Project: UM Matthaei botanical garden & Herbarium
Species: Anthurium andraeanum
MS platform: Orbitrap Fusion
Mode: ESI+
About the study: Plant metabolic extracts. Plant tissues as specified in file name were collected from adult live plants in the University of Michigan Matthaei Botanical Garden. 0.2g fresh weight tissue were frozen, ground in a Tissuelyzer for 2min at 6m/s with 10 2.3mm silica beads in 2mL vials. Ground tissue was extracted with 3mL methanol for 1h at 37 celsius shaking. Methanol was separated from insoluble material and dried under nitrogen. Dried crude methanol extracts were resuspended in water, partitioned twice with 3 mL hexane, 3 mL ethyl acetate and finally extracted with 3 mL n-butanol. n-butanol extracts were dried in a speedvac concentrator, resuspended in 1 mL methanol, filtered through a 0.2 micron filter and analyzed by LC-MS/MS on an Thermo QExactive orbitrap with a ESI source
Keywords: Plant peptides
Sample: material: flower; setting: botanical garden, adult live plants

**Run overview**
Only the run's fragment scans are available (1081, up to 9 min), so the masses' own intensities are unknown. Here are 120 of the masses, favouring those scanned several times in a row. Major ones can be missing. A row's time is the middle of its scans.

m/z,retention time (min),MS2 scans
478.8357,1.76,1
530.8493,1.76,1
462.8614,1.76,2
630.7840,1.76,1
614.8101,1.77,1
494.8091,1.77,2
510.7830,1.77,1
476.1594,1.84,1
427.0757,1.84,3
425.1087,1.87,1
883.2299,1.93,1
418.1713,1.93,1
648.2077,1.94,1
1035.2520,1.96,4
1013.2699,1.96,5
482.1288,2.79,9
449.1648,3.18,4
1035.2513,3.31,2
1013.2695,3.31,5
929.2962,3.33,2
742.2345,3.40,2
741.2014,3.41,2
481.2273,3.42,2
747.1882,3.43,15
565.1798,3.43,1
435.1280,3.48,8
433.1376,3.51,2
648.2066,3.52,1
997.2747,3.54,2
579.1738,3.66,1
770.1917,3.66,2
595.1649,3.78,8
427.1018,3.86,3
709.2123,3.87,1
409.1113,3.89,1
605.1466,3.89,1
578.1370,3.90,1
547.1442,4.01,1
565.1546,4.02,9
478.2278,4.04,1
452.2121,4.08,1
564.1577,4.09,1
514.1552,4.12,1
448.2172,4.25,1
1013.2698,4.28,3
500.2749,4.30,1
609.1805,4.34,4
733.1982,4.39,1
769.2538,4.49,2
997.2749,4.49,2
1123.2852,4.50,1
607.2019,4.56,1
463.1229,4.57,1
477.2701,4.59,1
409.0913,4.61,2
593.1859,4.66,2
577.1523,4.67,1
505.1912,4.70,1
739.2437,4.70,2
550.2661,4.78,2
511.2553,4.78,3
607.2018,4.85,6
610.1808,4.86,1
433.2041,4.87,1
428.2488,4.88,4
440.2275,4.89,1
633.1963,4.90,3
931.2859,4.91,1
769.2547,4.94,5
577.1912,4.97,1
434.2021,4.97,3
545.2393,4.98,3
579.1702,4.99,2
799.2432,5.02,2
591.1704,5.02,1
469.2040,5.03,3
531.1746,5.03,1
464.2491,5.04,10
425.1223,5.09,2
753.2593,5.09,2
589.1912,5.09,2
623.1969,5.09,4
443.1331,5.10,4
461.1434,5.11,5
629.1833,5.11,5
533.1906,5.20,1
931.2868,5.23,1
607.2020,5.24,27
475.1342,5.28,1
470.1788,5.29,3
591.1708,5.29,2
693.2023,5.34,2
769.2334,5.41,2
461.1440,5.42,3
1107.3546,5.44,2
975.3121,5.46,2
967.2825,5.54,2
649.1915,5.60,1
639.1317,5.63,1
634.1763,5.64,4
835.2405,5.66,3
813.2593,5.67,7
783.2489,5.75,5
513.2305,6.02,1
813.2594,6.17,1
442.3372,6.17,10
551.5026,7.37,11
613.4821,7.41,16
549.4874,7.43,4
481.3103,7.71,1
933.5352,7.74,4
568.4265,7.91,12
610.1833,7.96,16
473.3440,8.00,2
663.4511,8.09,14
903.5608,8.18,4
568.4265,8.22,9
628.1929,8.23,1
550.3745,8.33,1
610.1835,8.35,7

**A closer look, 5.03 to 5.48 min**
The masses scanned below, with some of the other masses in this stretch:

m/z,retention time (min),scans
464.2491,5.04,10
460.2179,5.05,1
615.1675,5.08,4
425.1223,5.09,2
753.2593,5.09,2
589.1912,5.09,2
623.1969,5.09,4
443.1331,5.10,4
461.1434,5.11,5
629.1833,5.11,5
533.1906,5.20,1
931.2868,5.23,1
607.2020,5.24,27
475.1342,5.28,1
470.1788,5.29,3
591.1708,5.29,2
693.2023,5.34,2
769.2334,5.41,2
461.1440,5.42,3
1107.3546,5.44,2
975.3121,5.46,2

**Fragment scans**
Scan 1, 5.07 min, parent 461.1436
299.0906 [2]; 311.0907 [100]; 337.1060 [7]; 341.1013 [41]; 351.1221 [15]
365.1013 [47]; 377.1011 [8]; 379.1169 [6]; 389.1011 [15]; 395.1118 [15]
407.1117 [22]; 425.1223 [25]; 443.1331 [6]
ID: The ion is C23H25O10+.
Peak assignments: m/z 311.0907 C18H15O5+; m/z 337.1060 C20H17O5+; m/z 341.1013 C19H17O6+; m/z 351.1221 C21H19O5+; m/z 365.1013 C21H17O6+; m/z 377.1011 C22H17O6+; m/z 379.1169 C22H19O6+; m/z 389.1011 C23H17O6+; m/z 395.1118 C22H19O7+; m/z 407.1117 C23H19O7+ (loss of 3 H2O); m/z 425.1223 C23H21O8+ (loss of 2 H2O); m/z 443.1331 C23H23O9+ (loss of H2O)

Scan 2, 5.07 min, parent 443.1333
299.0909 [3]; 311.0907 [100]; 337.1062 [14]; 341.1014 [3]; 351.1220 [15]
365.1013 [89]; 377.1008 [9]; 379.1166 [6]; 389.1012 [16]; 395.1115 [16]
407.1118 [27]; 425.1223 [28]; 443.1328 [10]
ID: The ion is C23H23O9+. Possibly formed in the source.
Peak assignments: m/z 311.0907 C18H15O5+; m/z 337.1062 C20H17O5+; m/z 351.1220 C21H19O5+ (loss of C2H4O4); m/z 365.1013 C21H17O6+ (loss of C2H6O3); m/z 377.1008 C22H17O6+; m/z 379.1166 C22H19O6+ (loss of CH2O2 + H2O); m/z 389.1012 C23H17O6+ (loss of 3 H2O); m/z 395.1115 C22H19O7+ (loss of CH4O2); m/z 407.1118 C23H19O7+ (loss of 2 H2O); m/z 425.1223 C23H21O8+ (loss of H2O); m/z 443.1328 precursor

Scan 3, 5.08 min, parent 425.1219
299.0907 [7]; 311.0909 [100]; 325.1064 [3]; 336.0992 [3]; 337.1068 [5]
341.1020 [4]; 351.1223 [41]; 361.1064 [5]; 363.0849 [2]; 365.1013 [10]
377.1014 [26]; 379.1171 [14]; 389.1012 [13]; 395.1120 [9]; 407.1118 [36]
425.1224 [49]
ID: The ion is C23H21O8+. Possibly formed in the source.
Peak assignments: m/z 299.0907 C17H15O5+; m/z 311.0909 C18H15O5+; m/z 337.1068 C20H17O5+ (loss of C3H4O3); m/z 351.1223 C21H19O5+ (loss of C2H2O3); m/z 361.1064 C22H17O5+ (loss of CH2O2 + H2O); m/z 365.1013 C21H17O6+ (loss of C2H4O2); m/z 377.1014 C22H17O6+ (loss of CH4O2); m/z 379.1171 C22H19O6+ (loss of CH2O2); m/z 389.1012 C23H17O6+ (loss of 2 H2O); m/z 395.1120 C22H19O7+ (loss of CH2O); m/z 407.1118 C23H19O7+ (loss of H2O); m/z 425.1224 precursor

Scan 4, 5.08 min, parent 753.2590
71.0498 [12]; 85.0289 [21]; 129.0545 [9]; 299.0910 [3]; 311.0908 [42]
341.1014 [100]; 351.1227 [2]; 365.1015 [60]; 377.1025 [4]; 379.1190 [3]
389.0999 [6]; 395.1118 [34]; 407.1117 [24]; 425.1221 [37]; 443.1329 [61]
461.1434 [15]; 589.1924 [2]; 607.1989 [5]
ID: C35H45O18+; most likely C35H44O18 as [M+H]+. No structure assigned. Likely class: Flavonoids.
Peak assignments: m/z 71.0498 C4H7O+; m/z 85.0289 C4H5O2+; m/z 129.0545 C6H9O3+; m/z 311.0908 C18H15O5+; m/z 341.1014 C19H17O6+; m/z 365.1015 C21H17O6+; m/z 395.1118 C22H19O7+; m/z 407.1117 C23H19O7+; m/z 425.1221 C23H21O8+; m/z 443.1329 C23H23O9+; m/z 461.1434 C23H25O10+

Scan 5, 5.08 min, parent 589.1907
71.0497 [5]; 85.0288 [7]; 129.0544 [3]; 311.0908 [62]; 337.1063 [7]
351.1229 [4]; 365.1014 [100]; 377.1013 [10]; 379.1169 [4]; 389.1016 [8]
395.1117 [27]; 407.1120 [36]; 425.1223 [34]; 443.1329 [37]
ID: The ion is C29H33O13+. Likely class: Flavonoids.
Peak assignments: m/z 71.0497 C4H7O+; m/z 85.0288 C4H5O2+; m/z 311.0908 C18H15O5+; m/z 337.1063 C20H17O5+; m/z 351.1229 C21H19O5+; m/z 365.1014 C21H17O6+; m/z 377.1013 C22H17O6+; m/z 395.1117 C22H19O7+; m/z 407.1120 C23H19O7+; m/z 425.1223 C23H21O8+; m/z 443.1329 C23H23O9+

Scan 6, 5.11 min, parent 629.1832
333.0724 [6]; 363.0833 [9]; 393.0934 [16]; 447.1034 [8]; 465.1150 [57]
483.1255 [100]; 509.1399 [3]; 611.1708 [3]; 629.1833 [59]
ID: [M+Na]+ of C29H34O14: embinin, COc1ccc(-c2cc(=O)c3c(O)c(C4OC(CO)C(O)C(O)C4OC4OC(C)C(O)C(O)C4O)c(OC)cc3o2)cc1, or an isomer much like it. Likely class: Flavonoids.
Peak assignments: m/z 333.0724 C18H14NaO5+; m/z 363.0833 C19H16NaO6+; m/z 393.0934 C20H18NaO7+; m/z 447.1034 C23H20NaO8+; m/z 465.1150 C23H22NaO9+; m/z 483.1255 C23H24NaO10+; m/z 629.1833 precursor
Ranked candidates for C29H34O14 [M+Na]+: embinin, COc1ccc(-c2cc(=O)c3c(O)c(C4OC(CO)C(O)C(O)C4OC4OC(C)C(O)C(O)C4O)c(OC)cc3o2)cc1 (0.38); none of these (0.62)

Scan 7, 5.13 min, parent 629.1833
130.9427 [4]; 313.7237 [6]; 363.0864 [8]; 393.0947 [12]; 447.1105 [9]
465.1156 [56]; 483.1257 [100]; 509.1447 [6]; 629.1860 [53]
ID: [M+Na]+ of C29H34O14: embinin, COc1ccc(-c2cc(=O)c3c(O)c(C4OC(CO)C(O)C(O)C4OC4OC(C)C(O)C(O)C4O)c(OC)cc3o2)cc1, or an isomer much like it. Likely class: Flavonoids.
Peak assignments: m/z 363.0864 C21H15O6+; m/z 393.0947 C20H18NaO7+; m/z 447.1105 C16H24NaO13+; m/z 465.1156 C23H22NaO9+; m/z 483.1257 C23H24NaO10+; m/z 629.1860 precursor
Ranked candidates for C29H34O14 [M+Na]+: embinin, COc1ccc(-c2cc(=O)c3c(O)c(C4OC(CO)C(O)C(O)C4OC4OC(C)C(O)C(O)C4O)c(OC)cc3o2)cc1 (0.38); none of these (0.62)

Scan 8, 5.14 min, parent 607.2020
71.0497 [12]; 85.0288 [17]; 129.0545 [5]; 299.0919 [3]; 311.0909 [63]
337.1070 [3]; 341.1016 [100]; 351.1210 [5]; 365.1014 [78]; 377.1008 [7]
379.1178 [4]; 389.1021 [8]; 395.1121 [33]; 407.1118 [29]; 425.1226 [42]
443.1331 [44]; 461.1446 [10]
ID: embinin, C29H34O14, [M+H]+, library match (level 2). SMILES C1(C)OC(OC2C(c3c(OC)cc4oc(-c5ccc(OC)cc5)cc(=O)c4c3O)OC(CO)C(O)C2O)C(O)C(O)C1O Regioisomers cannot be ruled out by MS2. Belongs to Phenylpropanoids and polyketides > Flavonoids.
Peak assignments: m/z 71.0497 C4H7O+; m/z 85.0288 C4H5O2+; m/z 129.0545 C6H9O3+; m/z 299.0919 C17H15O5+; m/z 311.0909 C18H15O5+; m/z 337.1070 C20H17O5+; m/z 341.1016 C19H17O6+; m/z 365.1014 C21H17O6+; m/z 379.1178 C22H19O6+; m/z 395.1121 C22H19O7+; m/z 425.1226 C23H21O8+; m/z 443.1331 C23H23O9+

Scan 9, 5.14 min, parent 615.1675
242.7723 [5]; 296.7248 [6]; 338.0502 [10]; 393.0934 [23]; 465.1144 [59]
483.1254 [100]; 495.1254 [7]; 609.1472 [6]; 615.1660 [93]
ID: C28H32NaO14+; most likely C28H32O14 as [M+Na]+. No structure assigned. Likely class: Flavonoids.
Peak assignments: m/z 393.0934 C20H18NaO7+; m/z 465.1144 C23H22NaO9+; m/z 483.1254 C23H24NaO10+; m/z 495.1254 C24H24NaO10+; m/z 615.1660 precursor

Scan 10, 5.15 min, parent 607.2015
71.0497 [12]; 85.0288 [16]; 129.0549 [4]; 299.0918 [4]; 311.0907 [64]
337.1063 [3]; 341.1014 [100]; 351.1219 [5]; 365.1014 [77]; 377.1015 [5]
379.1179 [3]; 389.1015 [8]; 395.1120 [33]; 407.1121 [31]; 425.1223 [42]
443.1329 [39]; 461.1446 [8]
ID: C29H34O14, seen as [M+H]+. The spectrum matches embinin, O=c1cc(-c2ccc(OC)cc2)oc2cc(OC)c(C3OC(CO)C(O)C(O)C3OC3OC(C)C(O)C(O)C3O)c(O)c12 (MSI level 2). A positional isomer or stereoisomer could give the same spectrum. Compound class: Phenylpropanoids and polyketides > Flavonoids.
Peak assignments: m/z 71.0497 C4H7O+; m/z 85.0288 C4H5O2+; m/z 129.0549 C6H9O3+; m/z 299.0918 C17H15O5+; m/z 311.0907 C18H15O5+; m/z 337.1063 C20H17O5+; m/z 341.1014 C19H17O6+; m/z 351.1219 C21H19O5+; m/z 365.1014 C21H17O6+; m/z 379.1179 C22H19O6+; m/z 395.1120 C22H19O7+; m/z 425.1223 C23H21O8+; m/z 443.1329 C23H23O9+

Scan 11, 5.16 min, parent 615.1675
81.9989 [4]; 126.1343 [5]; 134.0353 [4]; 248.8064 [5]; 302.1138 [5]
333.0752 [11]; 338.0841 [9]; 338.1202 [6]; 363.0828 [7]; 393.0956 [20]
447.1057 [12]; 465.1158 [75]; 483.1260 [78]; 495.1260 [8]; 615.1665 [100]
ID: C28H32NaO14+; most likely C28H32O14 as [M+Na]+. No structure assigned. Likely class: Flavonoids.
Peak assignments: m/z 338.0841 C12H18O11+•; m/z 363.0828 C19H16NaO6+; m/z 465.1158 C23H22NaO9+; m/z 483.1260 C23H24NaO10+; m/z 495.1260 C24H24NaO10+; m/z 615.1665 precursor

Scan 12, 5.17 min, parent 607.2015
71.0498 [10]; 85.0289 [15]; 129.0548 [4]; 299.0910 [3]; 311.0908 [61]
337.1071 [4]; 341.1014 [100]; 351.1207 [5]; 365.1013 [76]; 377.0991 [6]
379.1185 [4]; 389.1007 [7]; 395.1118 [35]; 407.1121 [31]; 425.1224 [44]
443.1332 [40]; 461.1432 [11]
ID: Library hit: embinin; C29H34O14; [M+H]+; c1cc(-c2cc(=O)c3c(O)c(C4OC(CO)C(O)C(O)C4OC4OC(C)C(O)C(O)C4O)c(OC)cc3o2)ccc1OC. Isomers are not excluded. Compound class: Phenylpropanoids and polyketides > Flavonoids.
Peak assignments: m/z 71.0498 C4H7O+; m/z 85.0289 C4H5O2+; m/z 129.0548 C6H9O3+; m/z 299.0910 C17H15O5+; m/z 311.0908 C18H15O5+; m/z 337.1071 C20H17O5+; m/z 341.1014 C19H17O6+; m/z 365.1013 C21H17O6+; m/z 379.1185 C22H19O6+; m/z 395.1118 C22H19O7+; m/z 425.1224 C23H21O8+; m/z 443.1332 C23H23O9+

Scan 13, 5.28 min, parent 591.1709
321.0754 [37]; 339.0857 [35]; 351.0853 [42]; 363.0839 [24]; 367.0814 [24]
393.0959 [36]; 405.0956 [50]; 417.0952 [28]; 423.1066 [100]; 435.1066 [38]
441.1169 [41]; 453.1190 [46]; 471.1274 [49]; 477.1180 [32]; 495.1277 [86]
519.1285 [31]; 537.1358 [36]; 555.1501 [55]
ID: C28H31O14+; most likely C28H30O14 as [M+H]+. No structure assigned. Likely class: Flavonoids.
Peak assignments: m/z 321.0754 C19H13O5+; m/z 339.0857 C19H15O6+; m/z 351.0853 C20H15O6+; m/z 367.0814 C20H15O7+; m/z 393.0959 C22H17O7+; m/z 423.1066 C23H19O8+; m/z 441.1169 C23H21O9+; m/z 453.1190 C24H21O9+; m/z 471.1274 C24H23O10+; m/z 477.1180 C26H21O9+; m/z 495.1277 C26H23O10+; m/z 519.1285 C28H23O10+; m/z 555.1501 C28H27O12+ (loss of 2 H2O)

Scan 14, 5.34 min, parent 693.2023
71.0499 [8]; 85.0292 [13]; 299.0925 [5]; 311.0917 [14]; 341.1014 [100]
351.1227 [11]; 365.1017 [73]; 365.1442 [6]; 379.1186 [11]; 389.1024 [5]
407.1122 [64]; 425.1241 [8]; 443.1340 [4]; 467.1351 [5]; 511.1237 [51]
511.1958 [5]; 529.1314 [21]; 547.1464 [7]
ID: Level 3: related to the [M+H]+ ion of embinin, COc1ccc(-c2cc(=O)c3c(O)c(C4OC(CO)C(O)C(O)C4OC4OC(C)C(O)C(O)C4O)c(OC)cc3o2)cc1, with +C3H2O3 (+86.0004 Da). Ion C32H37O17+, neutral C32H36O17. The formula is firmer than the structure.
Peak assignments: m/z 71.0499 C4H7O+; m/z 85.0292 C4H5O2+; m/z 299.0925 C17H15O5+; m/z 311.0917 C18H15O5+; m/z 341.1014 C19H17O6+; m/z 351.1227 C21H19O5+; m/z 365.1017 C21H17O6+; m/z 379.1186 C22H19O6+; m/z 389.1024 C23H17O6+; m/z 407.1122 C23H19O7+; m/z 425.1241 C23H21O8+; m/z 443.1340 C23H23O9+; m/z 511.1237 C26H23O11+; m/z 511.1958 C28H31O9+

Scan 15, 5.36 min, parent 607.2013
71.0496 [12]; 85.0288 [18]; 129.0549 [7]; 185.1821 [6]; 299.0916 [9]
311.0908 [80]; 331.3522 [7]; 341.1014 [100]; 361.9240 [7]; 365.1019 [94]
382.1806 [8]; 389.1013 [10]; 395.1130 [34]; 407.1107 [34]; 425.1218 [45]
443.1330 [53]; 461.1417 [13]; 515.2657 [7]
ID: [M+H]+ of embinin (C29H34O14); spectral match. COc1ccc(-c2cc(=O)c3c(O)c(C4OC(CO)C(O)C(O)C4OC4OC(C)C(O)C(O)C4O)c(OC)cc3o2)cc1 Stereochemistry is not determined. Belongs to Flavonoids.
Peak assignments: m/z 71.0496 C4H7O+; m/z 85.0288 C4H5O2+; m/z 129.0549 C6H9O3+; m/z 299.0916 C17H15O5+; m/z 311.0908 C18H15O5+; m/z 341.1014 C19H17O6+; m/z 365.1019 C21H17O6+; m/z 395.1130 C22H19O7+; m/z 425.1218 C23H21O8+; m/z 443.1330 C23H23O9+

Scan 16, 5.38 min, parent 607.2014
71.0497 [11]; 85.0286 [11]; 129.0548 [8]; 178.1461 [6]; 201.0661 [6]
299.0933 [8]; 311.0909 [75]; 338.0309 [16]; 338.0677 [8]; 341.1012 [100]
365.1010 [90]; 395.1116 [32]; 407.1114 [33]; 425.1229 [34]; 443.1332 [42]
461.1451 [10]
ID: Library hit: embinin; C29H34O14; [M+H]+; COc1ccc(-c2cc(=O)c3c(O)c(C4OC(CO)C(O)C(O)C4OC4OC(C)C(O)C(O)C4O)c(OC)cc3o2)cc1. Regioisomers cannot be ruled out by MS2. Class: Phenylpropanoids and polyketides / Flavonoids.
Peak assignments: m/z 71.0497 C4H7O+; m/z 85.0286 C4H5O2+; m/z 129.0548 C6H9O3+; m/z 311.0909 C18H15O5+; m/z 341.1012 C19H17O6+; m/z 365.1010 C21H17O6+; m/z 395.1116 C22H19O7+; m/z 425.1229 C23H21O8+; m/z 443.1332 C23H23O9+

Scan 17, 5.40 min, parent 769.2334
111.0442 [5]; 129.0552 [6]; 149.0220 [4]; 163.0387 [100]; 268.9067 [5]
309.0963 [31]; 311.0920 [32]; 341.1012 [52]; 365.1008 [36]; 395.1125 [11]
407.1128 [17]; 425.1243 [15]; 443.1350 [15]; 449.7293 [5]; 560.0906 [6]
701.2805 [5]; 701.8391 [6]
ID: C38H41O17+; most likely C38H40O17 as [M+H]+. No structure assigned. Likely class: Flavonoids.
Peak assignments: m/z 111.0442 C6H7O2+; m/z 129.0552 C6H9O3+; m/z 163.0387 C9H7O3+; m/z 309.0963 C15H17O7+; m/z 311.0920 C18H15O5+; m/z 341.1012 C19H17O6+; m/z 365.1008 C21H17O6+; m/z 395.1125 C22H19O7+; m/z 407.1128 C23H19O7+; m/z 425.1243 C23H21O8+; m/z 443.1350 C23H23O9+

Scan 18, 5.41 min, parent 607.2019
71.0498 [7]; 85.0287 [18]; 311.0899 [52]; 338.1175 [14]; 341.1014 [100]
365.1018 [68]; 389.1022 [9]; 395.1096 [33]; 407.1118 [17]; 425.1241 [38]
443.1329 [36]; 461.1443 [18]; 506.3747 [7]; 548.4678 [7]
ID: Neutral formula C29H34O14 ([M+H]+); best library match embinin, SMILES O(C1OC(C)C(O)C(O)C1O)C1C(c2c(OC)cc3oc(-c4ccc(OC)cc4)cc(=O)c3c2O)OC(CO)C(O)C1O. Regioisomers cannot be ruled out by MS2. Compound class: Phenylpropanoids and polyketides > Flavonoids.
Peak assignments: m/z 71.0498 C4H7O+; m/z 85.0287 C4H5O2+; m/z 341.1014 C19H17O6+; m/z 365.1018 C21H17O6+; m/z 425.1241 C23H21O8+; m/z 443.1329 C23H23O9+

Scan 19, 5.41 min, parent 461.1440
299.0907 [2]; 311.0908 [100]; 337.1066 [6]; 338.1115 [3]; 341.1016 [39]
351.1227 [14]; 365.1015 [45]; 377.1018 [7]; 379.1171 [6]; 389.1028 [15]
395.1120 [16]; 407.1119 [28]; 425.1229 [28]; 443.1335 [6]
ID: The ion is C23H25O10+.
Peak assignments: m/z 311.0908 C18H15O5+; m/z 337.1066 C20H17O5+; m/z 341.1016 C19H17O6+; m/z 351.1227 C21H19O5+; m/z 365.1015 C21H17O6+; m/z 377.1018 C22H17O6+; m/z 379.1171 C22H19O6+; m/z 389.1028 C23H17O6+; m/z 395.1120 C22H19O7+; m/z 407.1119 C23H19O7+ (loss of 3 H2O); m/z 425.1229 C23H21O8+ (loss of 2 H2O); m/z 443.1335 C23H23O9+ (loss of H2O)

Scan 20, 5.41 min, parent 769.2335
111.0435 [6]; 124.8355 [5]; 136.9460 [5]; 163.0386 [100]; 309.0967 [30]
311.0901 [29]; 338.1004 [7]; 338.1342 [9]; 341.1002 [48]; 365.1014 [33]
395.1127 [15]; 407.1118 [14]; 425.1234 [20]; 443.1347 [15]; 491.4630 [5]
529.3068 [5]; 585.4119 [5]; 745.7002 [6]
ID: C38H41O17+; most likely C38H40O17 as [M+H]+. No structure assigned. Likely class: Flavonoids.
Peak assignments: m/z 111.0435 C6H7O2+; m/z 163.0386 C9H7O3+; m/z 309.0967 C15H17O7+; m/z 311.0901 C18H15O5+; m/z 365.1014 C21H17O6+; m/z 395.1127 C22H19O7+; m/z 407.1118 C23H19O7+; m/z 425.1234 C23H21O8+; m/z 443.1347 C23H23O9+

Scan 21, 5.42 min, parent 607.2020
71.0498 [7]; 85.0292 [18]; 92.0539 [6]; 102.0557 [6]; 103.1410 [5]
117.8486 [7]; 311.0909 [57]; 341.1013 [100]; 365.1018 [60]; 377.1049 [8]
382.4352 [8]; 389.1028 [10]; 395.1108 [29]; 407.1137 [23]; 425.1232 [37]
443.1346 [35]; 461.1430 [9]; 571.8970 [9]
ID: Level 2: embinin | C29H34O14 | [M+H]+ | COc1ccc(-c2cc(=O)c3c(O)c(C4OC(CO)C(O)C(O)C4OC4OC(C)C(O)C(O)C4O)c(OC)cc3o2)cc1 Regioisomers cannot be ruled out by MS2. (Phenylpropanoids and polyketides / Flavonoids).
Peak assignments: m/z 71.0498 C4H7O+; m/z 85.0292 C4H5O2+; m/z 311.0909 C18H15O5+; m/z 341.1013 C19H17O6+; m/z 365.1018 C21H17O6+; m/z 425.1232 C23H21O8+; m/z 443.1346 C23H23O9+

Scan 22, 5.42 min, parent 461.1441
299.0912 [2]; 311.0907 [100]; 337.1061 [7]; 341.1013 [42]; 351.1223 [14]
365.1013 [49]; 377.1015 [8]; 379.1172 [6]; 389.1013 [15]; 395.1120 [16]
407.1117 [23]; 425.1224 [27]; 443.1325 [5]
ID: The ion is C23H25O10+.
Peak assignments: m/z 311.0907 C18H15O5+; m/z 337.1061 C20H17O5+; m/z 341.1013 C19H17O6+; m/z 351.1223 C21H19O5+; m/z 365.1013 C21H17O6+; m/z 377.1015 C22H17O6+; m/z 379.1172 C22H19O6+; m/z 389.1013 C23H17O6+; m/z 395.1120 C22H19O7+; m/z 407.1117 C23H19O7+ (loss of 3 H2O); m/z 425.1224 C23H21O8+ (loss of 2 H2O); m/z 443.1325 C23H23O9+ (loss of H2O)

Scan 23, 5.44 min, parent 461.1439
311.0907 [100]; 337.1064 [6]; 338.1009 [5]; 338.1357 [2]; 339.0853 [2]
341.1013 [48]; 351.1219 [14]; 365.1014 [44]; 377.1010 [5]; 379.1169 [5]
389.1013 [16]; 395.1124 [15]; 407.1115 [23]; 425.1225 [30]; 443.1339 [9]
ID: The ion is C23H25O10+.
Peak assignments: m/z 311.0907 C18H15O5+; m/z 337.1064 C20H17O5+; m/z 341.1013 C19H17O6+; m/z 351.1219 C21H19O5+; m/z 365.1014 C21H17O6+; m/z 377.1010 C22H17O6+; m/z 379.1169 C22H19O6+; m/z 389.1013 C23H17O6+; m/z 395.1124 C22H19O7+; m/z 407.1115 C23H19O7+ (loss of 3 H2O); m/z 425.1225 C23H21O8+ (loss of 2 H2O); m/z 443.1339 C23H23O9+ (loss of H2O)

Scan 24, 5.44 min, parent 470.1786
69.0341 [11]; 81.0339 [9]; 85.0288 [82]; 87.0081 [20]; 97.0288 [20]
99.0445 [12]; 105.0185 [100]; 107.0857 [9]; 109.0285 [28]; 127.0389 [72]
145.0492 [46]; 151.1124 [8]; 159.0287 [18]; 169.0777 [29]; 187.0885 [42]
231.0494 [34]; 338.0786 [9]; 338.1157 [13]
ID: Small ions: 151.1124 C10H15O+, 109.0285 C6H5O2+, 107.0857 C8H11+, 105.0185 C3H5O4+, 99.0445 C5H7O2+, 97.0288 C5H5O2+, 87.0081 C3H3O3+, 85.0288 C4H5O2+, 81.0339 C5H5O+, 69.0341 C4H5O+. Formula candidates: C18H33NO11P+ 0.29.

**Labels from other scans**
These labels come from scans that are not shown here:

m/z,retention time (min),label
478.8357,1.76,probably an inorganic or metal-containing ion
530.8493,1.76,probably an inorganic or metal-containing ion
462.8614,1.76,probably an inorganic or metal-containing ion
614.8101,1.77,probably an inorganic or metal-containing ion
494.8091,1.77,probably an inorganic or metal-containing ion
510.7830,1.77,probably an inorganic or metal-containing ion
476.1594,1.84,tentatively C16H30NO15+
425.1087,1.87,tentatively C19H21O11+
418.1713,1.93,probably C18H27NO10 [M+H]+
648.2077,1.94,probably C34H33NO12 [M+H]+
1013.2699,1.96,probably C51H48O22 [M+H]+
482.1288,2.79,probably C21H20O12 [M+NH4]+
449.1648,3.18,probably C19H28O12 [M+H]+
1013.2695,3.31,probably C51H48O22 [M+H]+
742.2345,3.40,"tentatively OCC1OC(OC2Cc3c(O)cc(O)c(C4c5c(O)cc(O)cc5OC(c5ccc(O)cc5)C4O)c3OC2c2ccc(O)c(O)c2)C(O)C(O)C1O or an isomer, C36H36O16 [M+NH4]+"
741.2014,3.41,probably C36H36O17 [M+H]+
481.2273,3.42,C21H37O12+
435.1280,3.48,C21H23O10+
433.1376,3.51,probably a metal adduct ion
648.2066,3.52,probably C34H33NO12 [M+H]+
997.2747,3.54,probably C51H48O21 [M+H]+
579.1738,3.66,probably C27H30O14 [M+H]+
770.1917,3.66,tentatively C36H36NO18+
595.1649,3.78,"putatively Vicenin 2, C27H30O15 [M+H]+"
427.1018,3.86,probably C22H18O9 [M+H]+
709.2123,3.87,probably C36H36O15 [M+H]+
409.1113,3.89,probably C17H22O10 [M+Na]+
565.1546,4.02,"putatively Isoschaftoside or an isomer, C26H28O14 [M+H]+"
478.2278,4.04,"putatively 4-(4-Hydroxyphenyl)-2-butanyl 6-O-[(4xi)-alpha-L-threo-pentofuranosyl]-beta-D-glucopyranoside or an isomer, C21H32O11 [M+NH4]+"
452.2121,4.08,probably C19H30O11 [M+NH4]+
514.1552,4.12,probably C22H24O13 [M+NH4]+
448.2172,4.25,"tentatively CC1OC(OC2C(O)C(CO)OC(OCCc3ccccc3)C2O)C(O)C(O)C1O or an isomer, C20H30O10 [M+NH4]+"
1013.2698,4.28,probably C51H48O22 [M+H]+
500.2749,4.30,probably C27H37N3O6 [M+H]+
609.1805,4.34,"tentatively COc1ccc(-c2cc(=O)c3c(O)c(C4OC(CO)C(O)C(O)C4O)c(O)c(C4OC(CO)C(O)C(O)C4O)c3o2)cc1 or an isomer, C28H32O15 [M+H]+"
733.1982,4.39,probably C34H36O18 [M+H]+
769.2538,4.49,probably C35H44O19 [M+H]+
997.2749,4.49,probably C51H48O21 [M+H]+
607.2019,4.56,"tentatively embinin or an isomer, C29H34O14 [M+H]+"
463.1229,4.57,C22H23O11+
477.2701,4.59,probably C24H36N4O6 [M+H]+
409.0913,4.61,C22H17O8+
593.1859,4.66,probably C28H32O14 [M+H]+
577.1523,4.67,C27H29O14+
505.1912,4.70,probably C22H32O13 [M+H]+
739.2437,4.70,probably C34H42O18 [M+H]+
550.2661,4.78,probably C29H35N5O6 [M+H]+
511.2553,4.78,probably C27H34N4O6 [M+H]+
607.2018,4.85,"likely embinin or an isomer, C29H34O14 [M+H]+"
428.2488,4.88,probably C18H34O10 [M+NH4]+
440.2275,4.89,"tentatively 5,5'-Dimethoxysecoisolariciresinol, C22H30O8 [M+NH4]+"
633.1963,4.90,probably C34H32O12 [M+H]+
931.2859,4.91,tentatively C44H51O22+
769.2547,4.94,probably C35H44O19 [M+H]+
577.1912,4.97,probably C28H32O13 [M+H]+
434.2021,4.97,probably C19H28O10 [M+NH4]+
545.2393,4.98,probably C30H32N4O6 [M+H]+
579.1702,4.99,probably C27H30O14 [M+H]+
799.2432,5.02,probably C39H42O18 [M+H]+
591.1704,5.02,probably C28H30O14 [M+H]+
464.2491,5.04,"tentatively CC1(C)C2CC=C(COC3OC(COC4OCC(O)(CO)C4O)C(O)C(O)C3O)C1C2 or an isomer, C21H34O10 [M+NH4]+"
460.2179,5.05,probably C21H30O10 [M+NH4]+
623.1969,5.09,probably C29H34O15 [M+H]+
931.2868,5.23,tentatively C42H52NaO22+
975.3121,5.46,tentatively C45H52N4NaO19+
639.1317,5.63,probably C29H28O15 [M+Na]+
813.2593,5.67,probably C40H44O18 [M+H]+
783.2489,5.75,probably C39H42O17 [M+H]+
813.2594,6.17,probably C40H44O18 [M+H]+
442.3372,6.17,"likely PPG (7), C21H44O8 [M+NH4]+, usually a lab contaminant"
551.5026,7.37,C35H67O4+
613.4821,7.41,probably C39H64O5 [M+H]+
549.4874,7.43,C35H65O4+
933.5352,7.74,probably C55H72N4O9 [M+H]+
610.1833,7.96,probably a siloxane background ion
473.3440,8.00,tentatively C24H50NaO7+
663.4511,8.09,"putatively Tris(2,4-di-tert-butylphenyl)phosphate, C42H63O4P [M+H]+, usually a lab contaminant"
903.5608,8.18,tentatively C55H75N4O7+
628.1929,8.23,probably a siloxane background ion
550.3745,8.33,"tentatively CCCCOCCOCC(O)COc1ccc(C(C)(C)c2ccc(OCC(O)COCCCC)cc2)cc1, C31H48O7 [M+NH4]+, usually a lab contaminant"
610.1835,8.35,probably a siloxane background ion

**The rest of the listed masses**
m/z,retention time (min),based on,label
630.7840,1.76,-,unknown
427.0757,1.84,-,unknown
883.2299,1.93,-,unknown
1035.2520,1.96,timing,probably [M+Na]+ of the molecule that gives 1013.2699 (C51H48O22)
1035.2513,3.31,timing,probably [M+Na]+ of the molecule that gives 1013.2695 (C51H48O22)
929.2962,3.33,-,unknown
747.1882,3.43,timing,probably [M+Na]+ of the molecule that gives 742.2345 (C36H36O16)
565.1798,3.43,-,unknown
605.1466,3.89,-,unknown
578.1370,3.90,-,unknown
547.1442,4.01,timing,probably [M+H-H2O]+ of the molecule that gives 565.1546 (putatively Isoschaftoside or an isomer)
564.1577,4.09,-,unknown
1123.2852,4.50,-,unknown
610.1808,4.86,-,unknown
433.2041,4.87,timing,probably [M+Na]+ of the molecule that gives 428.2488 (C18H34O10)
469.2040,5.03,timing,probably [M+Na]+ of the molecule that gives 464.2491 (C21H34O10)
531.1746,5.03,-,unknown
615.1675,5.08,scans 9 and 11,probably C28H32O14 [M+Na]+
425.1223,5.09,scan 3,C23H21O8+
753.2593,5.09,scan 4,probably C35H44O18 [M+H]+
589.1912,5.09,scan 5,C29H33O13+
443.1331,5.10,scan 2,C23H23O9+
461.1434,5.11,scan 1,C23H25O10+
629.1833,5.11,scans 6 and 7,"embinin or an isomer, C29H34O14 [M+Na]+"
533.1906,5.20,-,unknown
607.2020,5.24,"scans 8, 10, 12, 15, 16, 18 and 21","putatively embinin or an isomer, C29H34O14 [M+H]+"
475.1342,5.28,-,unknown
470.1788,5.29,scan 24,unknown
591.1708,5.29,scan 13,probably C28H30O14 [M+H]+
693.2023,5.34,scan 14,probably C32H36O17 [M+H]+
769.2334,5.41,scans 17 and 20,probably C38H40O17 [M+H]+
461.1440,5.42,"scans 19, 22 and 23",C23H25O10+
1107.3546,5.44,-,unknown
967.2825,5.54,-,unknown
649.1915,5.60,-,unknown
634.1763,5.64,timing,probably [M+NH4]+ of the molecule that gives 639.1317 (C29H28O15)
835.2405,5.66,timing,probably [M+Na]+ of the molecule that gives 813.2593 (C40H44O18)
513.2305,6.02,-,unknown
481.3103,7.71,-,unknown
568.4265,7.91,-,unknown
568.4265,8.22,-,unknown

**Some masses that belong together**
- At 1.96 min, 2 masses probably come from one molecule, C51H48O22: 1013.2699 [M+H]+ and 1035.2520 [M+Na]+.
- At 3.31 min, 2 masses probably come from one molecule, C51H48O22: 1013.2695 [M+H]+ and 1035.2513 [M+Na]+.
- At 3.40 min, 2 masses probably come from one molecule, tentatively OCC1OC(OC2Cc3c(O)cc(O)c(C4c5c(O)cc(O)cc5OC(c5ccc(O)cc5)C4O)c3OC2c2ccc(O)c(O)c2)C(O)C(O)C1O or an isomer (C36H36O16): 742.2345 [M+NH4]+ and 747.1882 [M+Na]+.
- At 4.02 min, 2 masses probably come from one molecule, putatively Isoschaftoside or an isomer (C26H28O14): 565.1546 [M+H]+ and 547.1442 [M+H-H2O]+.
- At 4.88 min, 2 masses probably come from one molecule, C18H34O10: 428.2488 [M+NH4]+ and 433.2041 [M+Na]+.
- At 5.04 min, 2 masses probably come from one molecule, tentatively CC1(C)C2CC=C(COC3OC(COC4OCC(O)(CO)C4O)C(O)C(O)C3O)C1C2 or an isomer (C21H34O10): 464.2491 [M+NH4]+ and 469.2040 [M+Na]+.
- At 5.63 min, 2 masses probably come from one molecule, C29H28O15: 639.1317 [M+Na]+ and 634.1763 [M+NH4]+.
- At 5.67 min, 2 masses probably come from one molecule, C40H44O18: 813.2593 [M+H]+ and 835.2405 [M+Na]+.